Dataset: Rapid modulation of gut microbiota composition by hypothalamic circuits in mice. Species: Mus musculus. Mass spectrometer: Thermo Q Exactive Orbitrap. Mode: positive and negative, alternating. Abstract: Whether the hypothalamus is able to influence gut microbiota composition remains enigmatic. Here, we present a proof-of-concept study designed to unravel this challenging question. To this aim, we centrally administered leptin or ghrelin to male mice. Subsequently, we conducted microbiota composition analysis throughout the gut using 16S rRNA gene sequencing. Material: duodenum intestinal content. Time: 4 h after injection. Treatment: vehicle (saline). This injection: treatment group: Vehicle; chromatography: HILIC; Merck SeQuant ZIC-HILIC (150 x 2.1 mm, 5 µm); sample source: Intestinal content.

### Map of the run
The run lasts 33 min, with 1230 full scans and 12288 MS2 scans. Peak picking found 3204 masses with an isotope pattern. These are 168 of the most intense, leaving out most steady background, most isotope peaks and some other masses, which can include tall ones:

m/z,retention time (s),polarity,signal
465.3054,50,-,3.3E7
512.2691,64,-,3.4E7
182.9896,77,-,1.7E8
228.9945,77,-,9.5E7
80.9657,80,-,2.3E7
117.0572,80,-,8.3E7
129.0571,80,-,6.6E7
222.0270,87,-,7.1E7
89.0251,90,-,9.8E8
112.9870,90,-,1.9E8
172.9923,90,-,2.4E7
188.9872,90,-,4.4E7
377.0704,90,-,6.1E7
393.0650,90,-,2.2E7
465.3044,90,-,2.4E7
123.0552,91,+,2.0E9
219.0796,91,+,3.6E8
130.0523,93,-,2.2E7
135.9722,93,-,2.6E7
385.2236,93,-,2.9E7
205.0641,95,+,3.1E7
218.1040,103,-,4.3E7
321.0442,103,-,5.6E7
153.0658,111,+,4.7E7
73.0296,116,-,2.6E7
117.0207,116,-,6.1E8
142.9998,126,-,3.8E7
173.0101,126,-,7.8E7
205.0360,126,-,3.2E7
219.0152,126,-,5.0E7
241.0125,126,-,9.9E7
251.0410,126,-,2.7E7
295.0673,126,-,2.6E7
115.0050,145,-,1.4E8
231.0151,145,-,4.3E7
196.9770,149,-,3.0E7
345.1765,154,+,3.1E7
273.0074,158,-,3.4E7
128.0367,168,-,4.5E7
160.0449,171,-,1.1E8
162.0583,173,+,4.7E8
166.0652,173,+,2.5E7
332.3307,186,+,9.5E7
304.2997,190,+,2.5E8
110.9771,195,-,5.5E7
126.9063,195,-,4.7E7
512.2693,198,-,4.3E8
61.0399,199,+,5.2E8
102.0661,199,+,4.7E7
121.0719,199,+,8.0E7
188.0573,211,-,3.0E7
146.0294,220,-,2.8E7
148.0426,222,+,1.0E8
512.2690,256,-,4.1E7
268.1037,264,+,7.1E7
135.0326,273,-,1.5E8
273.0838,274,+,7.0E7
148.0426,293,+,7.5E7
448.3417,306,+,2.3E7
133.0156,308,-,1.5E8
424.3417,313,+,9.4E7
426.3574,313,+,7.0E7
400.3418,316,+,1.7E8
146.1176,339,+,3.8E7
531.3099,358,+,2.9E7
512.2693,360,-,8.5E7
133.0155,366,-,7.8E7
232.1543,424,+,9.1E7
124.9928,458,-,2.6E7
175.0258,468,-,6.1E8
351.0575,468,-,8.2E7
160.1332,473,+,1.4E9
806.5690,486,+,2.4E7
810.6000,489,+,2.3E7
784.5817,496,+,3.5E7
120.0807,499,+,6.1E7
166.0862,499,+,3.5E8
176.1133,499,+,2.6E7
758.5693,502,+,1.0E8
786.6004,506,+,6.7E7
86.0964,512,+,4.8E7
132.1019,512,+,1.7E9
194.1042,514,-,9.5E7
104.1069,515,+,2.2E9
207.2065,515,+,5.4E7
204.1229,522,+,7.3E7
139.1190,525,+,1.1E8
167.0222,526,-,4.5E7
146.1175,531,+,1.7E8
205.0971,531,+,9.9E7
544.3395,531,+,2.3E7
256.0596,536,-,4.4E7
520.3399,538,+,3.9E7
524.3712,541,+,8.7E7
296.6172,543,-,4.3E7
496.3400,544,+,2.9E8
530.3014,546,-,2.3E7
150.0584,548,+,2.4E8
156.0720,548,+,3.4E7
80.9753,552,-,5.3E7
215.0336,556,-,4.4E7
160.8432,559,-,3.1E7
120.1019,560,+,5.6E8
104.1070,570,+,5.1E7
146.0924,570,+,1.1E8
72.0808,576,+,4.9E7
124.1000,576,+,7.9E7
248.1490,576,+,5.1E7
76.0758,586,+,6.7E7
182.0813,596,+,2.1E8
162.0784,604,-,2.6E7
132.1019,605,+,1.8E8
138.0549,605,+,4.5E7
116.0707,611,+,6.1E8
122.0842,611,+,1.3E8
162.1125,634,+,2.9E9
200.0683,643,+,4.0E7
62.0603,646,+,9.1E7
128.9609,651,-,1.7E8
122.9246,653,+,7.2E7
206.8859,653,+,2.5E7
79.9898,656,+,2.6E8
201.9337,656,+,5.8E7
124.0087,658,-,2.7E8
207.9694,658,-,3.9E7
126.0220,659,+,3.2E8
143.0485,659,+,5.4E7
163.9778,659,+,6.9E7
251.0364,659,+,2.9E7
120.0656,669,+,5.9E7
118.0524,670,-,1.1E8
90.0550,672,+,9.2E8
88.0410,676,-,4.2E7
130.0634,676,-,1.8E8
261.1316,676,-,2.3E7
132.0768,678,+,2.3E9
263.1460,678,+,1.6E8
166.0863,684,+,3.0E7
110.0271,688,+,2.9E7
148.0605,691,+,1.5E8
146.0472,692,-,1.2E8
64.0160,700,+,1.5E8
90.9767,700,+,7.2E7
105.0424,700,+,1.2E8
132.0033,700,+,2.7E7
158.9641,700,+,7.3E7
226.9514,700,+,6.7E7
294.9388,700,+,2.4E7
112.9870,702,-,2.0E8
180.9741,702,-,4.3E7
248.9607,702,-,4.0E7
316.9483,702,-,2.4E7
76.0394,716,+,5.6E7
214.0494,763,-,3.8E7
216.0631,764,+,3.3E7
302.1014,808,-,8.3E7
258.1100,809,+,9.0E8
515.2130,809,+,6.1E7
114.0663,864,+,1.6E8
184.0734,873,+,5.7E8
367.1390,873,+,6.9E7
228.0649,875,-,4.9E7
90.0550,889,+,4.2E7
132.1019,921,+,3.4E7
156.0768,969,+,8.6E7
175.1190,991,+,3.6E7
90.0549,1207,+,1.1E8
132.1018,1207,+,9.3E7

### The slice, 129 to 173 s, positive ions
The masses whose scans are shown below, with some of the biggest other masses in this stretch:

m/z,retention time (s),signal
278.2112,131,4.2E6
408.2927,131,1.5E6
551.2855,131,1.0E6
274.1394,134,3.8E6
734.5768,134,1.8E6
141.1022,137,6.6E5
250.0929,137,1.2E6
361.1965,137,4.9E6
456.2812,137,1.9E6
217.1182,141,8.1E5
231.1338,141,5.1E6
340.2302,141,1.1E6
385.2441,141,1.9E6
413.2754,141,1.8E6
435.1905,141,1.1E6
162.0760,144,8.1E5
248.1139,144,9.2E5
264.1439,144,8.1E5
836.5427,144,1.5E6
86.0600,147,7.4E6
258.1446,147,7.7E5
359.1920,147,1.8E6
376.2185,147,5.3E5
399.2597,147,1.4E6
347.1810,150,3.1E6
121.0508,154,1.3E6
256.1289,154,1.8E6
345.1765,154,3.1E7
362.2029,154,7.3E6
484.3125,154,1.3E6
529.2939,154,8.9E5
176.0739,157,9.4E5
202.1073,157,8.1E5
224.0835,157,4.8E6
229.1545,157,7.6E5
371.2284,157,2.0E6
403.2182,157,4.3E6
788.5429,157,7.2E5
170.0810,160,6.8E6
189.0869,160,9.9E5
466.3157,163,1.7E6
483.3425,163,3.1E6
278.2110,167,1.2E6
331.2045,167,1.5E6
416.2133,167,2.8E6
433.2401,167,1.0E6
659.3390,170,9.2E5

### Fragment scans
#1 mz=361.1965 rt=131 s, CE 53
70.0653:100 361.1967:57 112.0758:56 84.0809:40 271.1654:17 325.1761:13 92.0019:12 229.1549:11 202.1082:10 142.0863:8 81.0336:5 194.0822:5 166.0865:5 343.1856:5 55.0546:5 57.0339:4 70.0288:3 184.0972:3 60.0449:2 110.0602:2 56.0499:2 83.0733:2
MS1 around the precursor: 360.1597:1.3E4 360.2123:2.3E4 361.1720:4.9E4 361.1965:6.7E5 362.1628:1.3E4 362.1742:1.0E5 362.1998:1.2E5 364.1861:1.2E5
Ion C16H29N2O7+; neutral C16H28N2O7, RDBE 4; structure open.
Peak assignments: 361.1967: C16H29N2O7+ precursor | 325.1761: C16H25N2O5+ loss of 2 H2O | 271.1654: C13H23N2O4+ loss of C3H6O3 | 229.1549: C11H21N2O3+ | 202.1082: C9H16NO4+ | 194.0822: C10H12NO3+ | 166.0865: C9H12NO2+ | 142.0863: C7H12NO2+ | 112.0758: C6H10NO+ | 84.0809: C5H10N+ | 81.0336: C5H5O+ | 70.0653: C4H8N+ | 57.0339: C3H5O+ | 55.0546: C4H7+

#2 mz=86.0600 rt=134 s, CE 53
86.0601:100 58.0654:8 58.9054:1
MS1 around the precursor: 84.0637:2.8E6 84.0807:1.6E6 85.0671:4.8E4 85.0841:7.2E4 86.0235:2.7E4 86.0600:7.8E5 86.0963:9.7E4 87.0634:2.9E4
The ion is C4H8NO+. This scan alone may not settle the call.
Peak assignments: 86.0601: C4H8NO+ precursor | 58.0654: C3H8N+ loss of CO

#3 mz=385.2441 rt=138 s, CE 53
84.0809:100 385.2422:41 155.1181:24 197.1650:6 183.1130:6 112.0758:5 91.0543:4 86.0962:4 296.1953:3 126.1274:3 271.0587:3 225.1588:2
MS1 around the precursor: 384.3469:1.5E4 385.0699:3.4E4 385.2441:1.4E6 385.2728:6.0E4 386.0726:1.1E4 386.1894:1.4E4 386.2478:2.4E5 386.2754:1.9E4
Tentative composition C18H33N4O5+. The call may need more than this one scan.
Peak assignments: 385.2422: C18H33N4O5+ precursor | 197.1650: C11H21N2O+ | 183.1130: C9H15N2O2+ | 155.1181: C8H15N2O+ | 112.0758: C6H10NO+ | 91.0543: C7H7+ | 84.0809: C5H10N+

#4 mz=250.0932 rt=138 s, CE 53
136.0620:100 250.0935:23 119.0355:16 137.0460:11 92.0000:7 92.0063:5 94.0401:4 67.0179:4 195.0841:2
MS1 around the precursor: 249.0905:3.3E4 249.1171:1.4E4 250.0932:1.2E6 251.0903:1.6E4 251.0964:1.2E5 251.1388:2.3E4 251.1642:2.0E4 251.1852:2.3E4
Ion C10H12N5O3+, likely [M+H]+ of C10H11N5O3; structure open. This scan alone may not settle the call.
Peak assignments: 250.0935: C10H12N5O3+ precursor | 137.0460: C5H5N4O+ | 136.0620: C5H6N5+ | 119.0355: C5H3N4+ | 94.0401: C4H4N3+
Candidates for C10H11N5O3 [M+H]+, with the chance of each: Nc1ncnc2c1ncn2C1OC(CO)C=C1O (9%) | Nc1ncnc2c1ncn2C1C=C(O)C(CO)O1 (in silico) (5%) | Nc1ncnc2c1ncn2C1OC(CO)C2OC21 (3%) | something else (83%)

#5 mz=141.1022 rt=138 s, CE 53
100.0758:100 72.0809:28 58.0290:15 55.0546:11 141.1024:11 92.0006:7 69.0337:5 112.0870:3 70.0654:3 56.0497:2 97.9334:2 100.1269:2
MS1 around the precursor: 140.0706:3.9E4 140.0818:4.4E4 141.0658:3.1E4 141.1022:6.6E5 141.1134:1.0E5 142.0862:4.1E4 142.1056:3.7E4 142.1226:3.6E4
The ion is C7H13N2O+.
Peak assignments: 141.1024: C7H13N2O+ precursor | 100.0758: C5H10NO+ loss of C2H3N | 72.0809: C4H10N+ loss of C3H3NO | 69.0337: C4H5O+ loss of C3H8N2 | 58.0290: C2H4NO+ loss of C5H9N | 55.0546: C4H7+ loss of C3H6N2O

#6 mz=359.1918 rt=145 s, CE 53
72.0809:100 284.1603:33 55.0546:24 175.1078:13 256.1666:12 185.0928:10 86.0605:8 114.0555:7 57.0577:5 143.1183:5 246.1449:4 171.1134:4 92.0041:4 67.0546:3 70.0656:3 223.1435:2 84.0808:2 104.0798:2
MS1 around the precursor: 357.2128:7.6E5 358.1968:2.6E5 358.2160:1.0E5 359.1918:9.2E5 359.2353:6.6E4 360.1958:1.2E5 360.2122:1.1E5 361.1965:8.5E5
Ion C15H27N4O6+, likely [M+H]+ of C15H26N4O6; structure open.
Peak assignments: 284.1603: C13H22N3O4+ loss of C2H5NO2 | 256.1666: C12H22N3O3+ | 246.1449: C10H20N3O4+ | 185.0928: C8H13N2O3+ | 175.1078: C7H15N2O3+ | 143.1183: C7H15N2O+ | 114.0555: C5H8NO2+ | 86.0605: C4H8NO+ | 72.0809: C4H10N+ | 55.0546: C4H7+
Candidates for C15H26N4O6 [M+H]+, with the chance of each: CC(=O)NC(C)C(=O)NC(C)C(=O)NC(C(=O)NCC(=O)O)C(C)C (in silico) (20%) | something else (80%)

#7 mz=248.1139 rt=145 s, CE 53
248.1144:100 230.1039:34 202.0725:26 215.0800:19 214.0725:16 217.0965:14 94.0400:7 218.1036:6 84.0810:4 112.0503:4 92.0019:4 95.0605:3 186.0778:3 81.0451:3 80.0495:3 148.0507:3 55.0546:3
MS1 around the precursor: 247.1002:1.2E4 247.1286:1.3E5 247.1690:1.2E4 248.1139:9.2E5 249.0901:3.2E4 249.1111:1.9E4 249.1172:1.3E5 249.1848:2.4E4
Tentative composition C11H14N5O2+.
Peak assignments: 248.1144: C11H14N5O2+ precursor | 230.1039: C11H12N5O+ loss of H2O | 218.1036: C10H12N5O+ loss of CH2O | 217.0965: C10H11N5O+• | 215.0800: C10H9N5O+• | 214.0725: C10H8N5O+ | 202.0725: C9H8N5O+ loss of C2H6O | 186.0778: C9H8N5+ loss of C2H6O2 | 148.0507: C7H6N3O+ | 112.0503: C4H6N3O+ | 95.0605: C5H7N2+ | 94.0400: C4H4N3+ | 84.0810: C5H10N+ | 81.0451: C4H5N2+ | 80.0495: C5H6N+ | 55.0546: C4H7+
Candidates for C11H13N5O2 [M+H]+, with the chance of each: CC(CO)c1cn2c3nc[nH]c3c(=O)n(C)c2n1 (in silico) (15%) | something else (85%)

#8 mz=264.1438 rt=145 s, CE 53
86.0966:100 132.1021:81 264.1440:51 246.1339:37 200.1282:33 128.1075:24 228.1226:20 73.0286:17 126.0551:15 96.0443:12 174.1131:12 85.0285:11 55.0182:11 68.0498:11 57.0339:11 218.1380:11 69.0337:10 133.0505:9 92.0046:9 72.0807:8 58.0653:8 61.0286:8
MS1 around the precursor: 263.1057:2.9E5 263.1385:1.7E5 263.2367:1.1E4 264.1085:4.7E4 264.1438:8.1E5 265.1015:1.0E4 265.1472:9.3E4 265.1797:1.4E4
Ion C11H22NO6+, likely [M+H]+ of C11H21NO6; structure open.
Peak assignments: 264.1440: C11H22NO6+ precursor | 246.1339: C11H20NO5+ loss of H2O | 228.1226: C11H18NO4+ loss of 2 H2O | 218.1380: C10H20NO4+ loss of CH2O2 | 200.1282: C10H18NO3+ loss of CH2O2 + H2O | 174.1131: C8H16NO3+ loss of C3H6O3 | 133.0505: C5H9O4+ | 132.1021: C6H14NO2+ | 128.1075: C7H14NO+ | 126.0551: C6H8NO2+ | 96.0443: C5H6NO+ | 86.0966: C5H12N+ | 85.0285: C4H5O2+ | 73.0286: C3H5O2+ | 72.0807: C4H10N+ | 69.0337: C4H5O+ | 68.0498: C4H6N+ | 61.0286: C2H5O2+ | 58.0653: C3H8N+ | 57.0339: C3H5O+ | 55.0182: C3H3O+
Candidates for C11H21NO6 [M+H]+, with the chance of each: CC(C)CC(NC1OC(CO)C(O)C1O)C(=O)O (in silico) (17%) | CC(C)CC(NC1OCC(O)C(O)C1O)C(=O)O (in silico) (6%) | something else (77%)

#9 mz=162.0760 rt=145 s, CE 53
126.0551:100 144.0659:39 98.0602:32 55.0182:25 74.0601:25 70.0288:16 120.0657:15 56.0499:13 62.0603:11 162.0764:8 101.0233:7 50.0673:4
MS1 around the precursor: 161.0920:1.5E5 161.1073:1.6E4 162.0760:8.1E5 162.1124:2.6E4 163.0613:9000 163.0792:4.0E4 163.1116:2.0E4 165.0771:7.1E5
Ion C6H12NO4+, likely [M+H]+ of C6H11NO4; structure open.
Peak assignments: 162.0764: C6H12NO4+ precursor | 144.0659: C6H10NO3+ loss of H2O | 126.0551: C6H8NO2+ loss of 2 H2O | 120.0657: C4H10NO3+ loss of C2H2O | 101.0233: C4H5O3+ loss of C2H7NO | 98.0602: C5H8NO+ loss of CH2O2 + H2O | 74.0601: C3H8NO+ loss of C3H4O3 | 70.0288: C3H4NO+ loss of C3H8O3 | 62.0603: C2H8NO+ | 56.0499: C3H6N+ | 55.0182: C3H3O+
Candidates for C6H11NO4 [M+H]+, with the chance of each: 4-(2-hydroxyethylamino)-4-oxobutanoic acid, O=C(O)CCC(=O)NCCO (32%) | 4-(2-aminoethoxy)-4-oxobutanoic acid, NCCOC(=O)CCC(=O)O (10%) | something else (58%)

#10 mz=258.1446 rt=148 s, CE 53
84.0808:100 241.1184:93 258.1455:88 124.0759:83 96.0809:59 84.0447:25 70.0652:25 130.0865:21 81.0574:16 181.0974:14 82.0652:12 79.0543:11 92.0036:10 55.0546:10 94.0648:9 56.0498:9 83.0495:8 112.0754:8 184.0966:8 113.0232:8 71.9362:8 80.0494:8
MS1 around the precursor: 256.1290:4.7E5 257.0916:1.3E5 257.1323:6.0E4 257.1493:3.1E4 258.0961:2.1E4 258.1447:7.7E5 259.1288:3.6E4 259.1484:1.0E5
Tentative composition C11H20N3O4+.
Peak assignments: 258.1455: C11H20N3O4+ precursor | 241.1184: C11H17N2O4+ loss of NH3 | 184.0966: C9H14NO3+ loss of C2H6N2O | 181.0974: C9H13N2O2+ loss of C2H7NO2 | 130.0865: C6H12NO2+ | 124.0759: C7H10NO+ | 113.0232: C5H5O3+ | 112.0754: C6H10NO+ | 96.0809: C6H10N+ | 94.0648: C6H8N+ | 84.0808: C5H10N+ | 84.0447: C4H6NO+ | 83.0495: C5H7O+ | 82.0652: C5H8N+ | 80.0494: C5H6N+ | 79.0543: C6H7+ | 70.0652: C4H8N+ | 56.0498: C3H6N+ | 55.0546: C4H7+

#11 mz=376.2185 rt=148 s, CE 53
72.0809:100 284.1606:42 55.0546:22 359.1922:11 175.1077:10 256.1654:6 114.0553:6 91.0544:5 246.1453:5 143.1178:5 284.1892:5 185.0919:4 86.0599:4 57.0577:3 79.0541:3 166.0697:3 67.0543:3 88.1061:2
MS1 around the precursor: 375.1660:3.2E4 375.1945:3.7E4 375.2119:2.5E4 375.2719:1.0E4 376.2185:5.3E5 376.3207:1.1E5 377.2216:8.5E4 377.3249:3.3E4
Elutes with scan 6, and the two masses fit one molecule, C15H26N4O6, as [M+H]+ there and [M+NH4]+ here. That would make the ion C15H30N5O6+.
Peak assignments: 359.1922: C15H27N4O6+ loss of NH3 | 284.1606: C13H22N3O4+ loss of C2H8N2O2 | 256.1654: C12H22N3O3+ | 246.1453: C10H20N3O4+ | 175.1077: C7H15N2O3+ | 143.1178: C7H15N2O+ | 114.0553: C5H8NO2+ | 91.0544: C7H7+ | 72.0809: C4H10N+ | 55.0546: C4H7+
Candidates for C15H26N4O6 [M+NH4]+, with the chance of each: CC(=O)NC(C)C(=O)NC(C)C(=O)NC(C(=O)NCC(=O)O)C(C)C (in silico) (18%) | something else (82%)

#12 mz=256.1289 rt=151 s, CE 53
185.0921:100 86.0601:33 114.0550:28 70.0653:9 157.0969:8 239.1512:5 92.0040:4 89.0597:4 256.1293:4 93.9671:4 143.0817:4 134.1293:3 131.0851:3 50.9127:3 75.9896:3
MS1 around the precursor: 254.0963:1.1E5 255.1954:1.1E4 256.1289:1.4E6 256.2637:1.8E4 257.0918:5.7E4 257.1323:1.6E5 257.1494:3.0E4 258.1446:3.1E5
Tentative composition C11H18N3O4+. May be an in-source fragment.
Peak assignments: 256.1293: C11H18N3O4+ precursor | 185.0921: C8H13N2O3+ loss of C3H5NO | 157.0969: C7H13N2O2+ loss of C4H5NO2 | 114.0550: C5H8NO2+ | 89.0597: C4H9O2+ | 86.0601: C4H8NO+ | 70.0653: C4H8N+

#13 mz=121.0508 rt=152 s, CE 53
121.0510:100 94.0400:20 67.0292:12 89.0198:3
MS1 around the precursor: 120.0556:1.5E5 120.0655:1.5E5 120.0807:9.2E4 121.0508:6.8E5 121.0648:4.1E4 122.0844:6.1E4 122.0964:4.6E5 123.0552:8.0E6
Ion C5H5N4+, likely [M+H]+ of C5H4N4; structure open.
Peak assignments: 121.0510: C5H5N4+ precursor | 94.0400: C4H4N3+ loss of HCN | 67.0292: C3H3N2+ loss of C2H2N2
Candidates for C5H4N4 [M+H]+, with the chance of each: Purine, c1ncc2nc[nH]c2n1 (48%) | 1H-pyrrolo[2,3-d]imidazol-5-imine, N=C1C=c2[nH]cnc2=N1 (8%) | something else (44%)

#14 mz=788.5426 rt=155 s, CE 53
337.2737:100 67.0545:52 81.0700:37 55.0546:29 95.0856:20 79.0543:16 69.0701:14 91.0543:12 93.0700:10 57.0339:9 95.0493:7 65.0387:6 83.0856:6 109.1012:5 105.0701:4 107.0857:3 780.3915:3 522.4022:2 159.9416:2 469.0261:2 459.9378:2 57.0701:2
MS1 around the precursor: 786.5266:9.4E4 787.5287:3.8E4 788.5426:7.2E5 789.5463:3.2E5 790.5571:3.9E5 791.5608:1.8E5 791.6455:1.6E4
The ion is C42H79NO10P+.
Peak assignments: 337.2737: C21H37O3+ | 109.1012: C8H13+ | 95.0856: C7H11+ | 95.0493: C6H7O+ | 93.0700: C7H9+ | 91.0543: C7H7+ | 83.0856: C6H11+ | 81.0700: C6H9+ | 79.0543: C6H7+ | 69.0701: C5H9+ | 67.0545: C5H7+ | 65.0387: C5H5+ | 57.0339: C3H5O+ | 55.0546: C4H7+

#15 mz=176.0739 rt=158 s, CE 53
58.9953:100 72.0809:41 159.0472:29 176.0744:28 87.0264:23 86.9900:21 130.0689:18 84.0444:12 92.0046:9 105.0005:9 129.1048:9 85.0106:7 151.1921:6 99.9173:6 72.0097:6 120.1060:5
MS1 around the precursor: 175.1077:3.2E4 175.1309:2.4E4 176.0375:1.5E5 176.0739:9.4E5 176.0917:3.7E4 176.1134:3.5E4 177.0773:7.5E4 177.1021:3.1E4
Ion C7H14NO2S+, likely [M+H]+ of C7H13NO2S; structure open.
Peak assignments: 176.0744: C7H14NO2S+ precursor | 159.0472: C7H11O2S+ loss of NH3 | 130.0689: C6H12NS+ loss of CH2O2 | 105.0005: C3H5O2S+ loss of C4H9N | 87.0264: C4H7S+ loss of C3H7NO2 | 86.9900: C3H3OS+ loss of C4H11NO | 85.0106: C4H5S+ loss of C3H9NO2 | 84.0444: C4H6NO+ loss of C3H8OS | 72.0809: C4H10N+ | 58.9953: C2H3S+
Candidates for C7H13NO2S [M+H]+, with the chance of each: 2-propyl-1,3-thiazolidine-4-carboxylic acid, CCCC1NC(C(=O)O)CS1 (13%) | 2-propan-2-yl-1,3-thiazolidine-4-carboxylic acid, CC(C)C1NC(C(=O)O)CS1 (8%) | something else (79%)

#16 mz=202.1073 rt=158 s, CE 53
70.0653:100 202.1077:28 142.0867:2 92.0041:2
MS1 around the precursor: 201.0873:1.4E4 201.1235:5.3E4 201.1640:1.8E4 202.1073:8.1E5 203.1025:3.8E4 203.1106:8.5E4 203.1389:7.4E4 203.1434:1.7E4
The ion is C9H16NO4+.
Peak assignments: 202.1077: C9H16NO4+ precursor | 70.0653: C4H8N+

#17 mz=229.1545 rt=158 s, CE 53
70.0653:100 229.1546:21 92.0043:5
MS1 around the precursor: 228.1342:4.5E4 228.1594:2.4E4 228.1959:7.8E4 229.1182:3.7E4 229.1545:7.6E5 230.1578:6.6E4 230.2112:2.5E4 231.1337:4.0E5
Tentative composition C11H21N2O3+.
Peak assignments: 229.1546: C11H21N2O3+ precursor | 70.0653: C4H8N+

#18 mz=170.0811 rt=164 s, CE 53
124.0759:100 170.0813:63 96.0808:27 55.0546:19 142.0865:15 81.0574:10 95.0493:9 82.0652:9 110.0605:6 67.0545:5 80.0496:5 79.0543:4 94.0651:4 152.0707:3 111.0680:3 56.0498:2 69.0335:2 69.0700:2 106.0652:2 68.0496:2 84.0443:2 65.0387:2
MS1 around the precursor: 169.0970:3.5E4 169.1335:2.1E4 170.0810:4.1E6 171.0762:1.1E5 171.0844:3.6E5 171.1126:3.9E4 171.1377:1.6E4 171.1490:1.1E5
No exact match. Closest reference: pantothenic acid, CC(C)(CO)C(O)C(=O)NCCC(=O)O ([M+H-2H2O]+ 184.0968), shifted by -14.0157 (-CH2). Ion formula C8H12NO3+. Treat the relationship as a lead only.
Peak assignments: 170.0813: C8H12NO3+ precursor | 152.0707: C8H10NO2+ loss of H2O | 142.0865: C7H12NO2+ loss of CO | 124.0759: C7H10NO+ loss of CH2O2 | 110.0605: C6H8NO+ loss of C2H4O2 | 96.0808: C6H10N+ loss of C2H2O3 | 95.0493: C6H7O+ loss of C2H5NO2 | 82.0652: C5H8N+ loss of C3H4O3 | 79.0543: C6H7+ loss of C2H5NO3 | 69.0700: C5H9+ | 67.0545: C5H7+ | 65.0387: C5H5+ | 55.0546: C4H7+

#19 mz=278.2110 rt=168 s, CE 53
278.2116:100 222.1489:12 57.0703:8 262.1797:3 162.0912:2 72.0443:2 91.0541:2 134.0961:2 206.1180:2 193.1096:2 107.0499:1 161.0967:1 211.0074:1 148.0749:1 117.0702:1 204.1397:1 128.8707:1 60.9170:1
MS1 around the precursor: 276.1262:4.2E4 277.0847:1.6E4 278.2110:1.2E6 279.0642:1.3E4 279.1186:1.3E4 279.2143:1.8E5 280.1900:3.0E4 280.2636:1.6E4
Ion C17H28NO2+, likely [M+H]+ of C17H27NO2; structure open.
Peak assignments: 278.2116: C17H28NO2+ precursor | 262.1797: C16H24NO2+ loss of CH4 | 222.1489: C13H20NO2+ loss of C4H8 | 206.1180: C12H16NO2+ loss of C5H12 | 193.1096: C11H15NO2+• | 162.0912: C10H12NO+ | 161.0967: C11H13O+ | 148.0749: C9H10NO+ | 134.0961: C9H12N+ | 117.0702: C9H9+ | 107.0499: C7H7O+ | 91.0541: C7H7+ | 72.0443: C3H6NO+ | 57.0703: C4H9+

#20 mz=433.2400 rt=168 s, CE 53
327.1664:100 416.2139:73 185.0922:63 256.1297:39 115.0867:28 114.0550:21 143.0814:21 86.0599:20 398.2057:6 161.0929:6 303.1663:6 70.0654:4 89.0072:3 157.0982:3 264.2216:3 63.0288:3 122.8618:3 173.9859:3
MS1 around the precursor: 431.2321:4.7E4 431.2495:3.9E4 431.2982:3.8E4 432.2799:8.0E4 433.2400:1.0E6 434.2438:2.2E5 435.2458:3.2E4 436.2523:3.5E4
Tentative composition C17H33N6O7+. This ion alone may not settle the call.
Peak assignments: 416.2139: C17H30N5O7+ loss of NH3 | 327.1664: C14H23N4O5+ | 303.1663: C12H23N4O5+ | 256.1297: C11H18N3O4+ | 185.0922: C8H13N2O3+ | 161.0929: C6H13N2O3+ | 143.0814: C6H11N2O2+ | 115.0867: C5H11N2O+ | 114.0550: C5H8NO2+ | 86.0599: C4H8NO+ | 70.0654: C4H8N+

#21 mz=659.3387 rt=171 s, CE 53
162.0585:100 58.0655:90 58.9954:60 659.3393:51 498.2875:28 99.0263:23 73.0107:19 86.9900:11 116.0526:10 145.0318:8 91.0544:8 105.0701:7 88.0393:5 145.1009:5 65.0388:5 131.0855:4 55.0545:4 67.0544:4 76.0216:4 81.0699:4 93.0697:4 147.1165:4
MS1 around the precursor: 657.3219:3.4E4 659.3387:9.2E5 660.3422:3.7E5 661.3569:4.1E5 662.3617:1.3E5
Fragments with one fitting formula: 145.1009 C11H13+, 105.0701 C8H9+, 91.0544 C7H7+, 88.0393 C3H6NO2+, 58.0655 C3H8N+. No formula scored well. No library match.

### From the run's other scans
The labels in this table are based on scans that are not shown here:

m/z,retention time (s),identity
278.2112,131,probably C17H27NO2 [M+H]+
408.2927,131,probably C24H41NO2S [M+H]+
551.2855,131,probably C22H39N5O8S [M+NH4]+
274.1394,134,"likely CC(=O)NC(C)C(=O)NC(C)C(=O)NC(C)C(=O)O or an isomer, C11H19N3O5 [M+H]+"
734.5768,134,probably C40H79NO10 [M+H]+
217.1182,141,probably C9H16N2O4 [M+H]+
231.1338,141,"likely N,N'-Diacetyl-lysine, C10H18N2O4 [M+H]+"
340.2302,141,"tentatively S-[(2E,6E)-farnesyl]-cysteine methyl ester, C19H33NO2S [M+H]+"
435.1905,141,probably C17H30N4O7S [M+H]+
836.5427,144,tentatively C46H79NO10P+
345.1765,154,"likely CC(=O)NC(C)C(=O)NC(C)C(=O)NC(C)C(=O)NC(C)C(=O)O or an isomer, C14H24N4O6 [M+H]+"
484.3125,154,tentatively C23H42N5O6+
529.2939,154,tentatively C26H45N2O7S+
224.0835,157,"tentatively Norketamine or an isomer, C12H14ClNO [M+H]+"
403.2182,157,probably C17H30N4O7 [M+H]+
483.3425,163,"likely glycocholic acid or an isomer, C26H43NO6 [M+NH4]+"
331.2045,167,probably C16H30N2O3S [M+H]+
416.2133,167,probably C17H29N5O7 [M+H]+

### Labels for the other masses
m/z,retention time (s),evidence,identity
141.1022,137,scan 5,C7H13N2O+
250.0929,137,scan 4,probably C10H11N5O3 [M+H]+
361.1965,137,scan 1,C16H29N2O7+
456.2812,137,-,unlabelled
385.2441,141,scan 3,tentatively C18H33N4O5+
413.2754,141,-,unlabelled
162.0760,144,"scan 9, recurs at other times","probably C6H11NO4 [M+H]+ (perhaps background, or a peak's tail)"
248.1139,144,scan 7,tentatively C11H14N5O2+
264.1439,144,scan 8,probably C11H21NO6 [M+H]+
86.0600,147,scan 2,probably C4H8NO+
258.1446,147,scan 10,tentatively C11H20N3O4+
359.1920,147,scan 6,probably C15H26N4O6 [M+H]+
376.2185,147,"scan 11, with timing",probably [M+NH4]+ of the molecule that gives 359.1920 (C15H26N4O6)
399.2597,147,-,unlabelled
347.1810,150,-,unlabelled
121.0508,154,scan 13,probably C5H4N4 [M+H]+
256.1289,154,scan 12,tentatively C11H18N3O4+
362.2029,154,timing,probably [M+NH4]+ of the molecule that gives 345.1765 (C14H24N4O6)
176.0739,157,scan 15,probably C7H13NO2S [M+H]+
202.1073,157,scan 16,C9H16NO4+
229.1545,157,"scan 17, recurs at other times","tentatively C11H21N2O3+ (perhaps background, or a peak's tail)"
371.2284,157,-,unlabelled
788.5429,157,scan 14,C42H79NO10P+
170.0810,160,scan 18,C8H12NO3+
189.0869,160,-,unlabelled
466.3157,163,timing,probably [M+H]+ of the molecule that gives 483.3425 (likely glycocholic acid or an isomer)
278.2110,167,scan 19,probably C17H27NO2 [M+H]+
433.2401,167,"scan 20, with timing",probably [M+NH4]+ of the molecule that gives 416.2133 (C17H29N5O7)
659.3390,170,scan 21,unlabelled

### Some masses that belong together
- At 147 s, 2 masses probably come from one molecule, C15H26N4O6: 359.1920 [M+H]+ and 376.2185 [M+NH4]+.
- At 154 s, 2 masses probably come from one molecule, likely CC(=O)NC(C)C(=O)NC(C)C(=O)NC(C)C(=O)NC(C)C(=O)O or an isomer (C14H24N4O6): 345.1765 [M+H]+ and 362.2029 [M+NH4]+.
- At 163 s, 2 masses probably come from one molecule, likely glycocholic acid or an isomer (C26H43NO6): 483.3425 [M+NH4]+ and 466.3157 [M+H]+.
- At 167 s, 2 masses probably come from one molecule, C17H29N5O7: 416.2133 [M+H]+ and 433.2401 [M+NH4]+.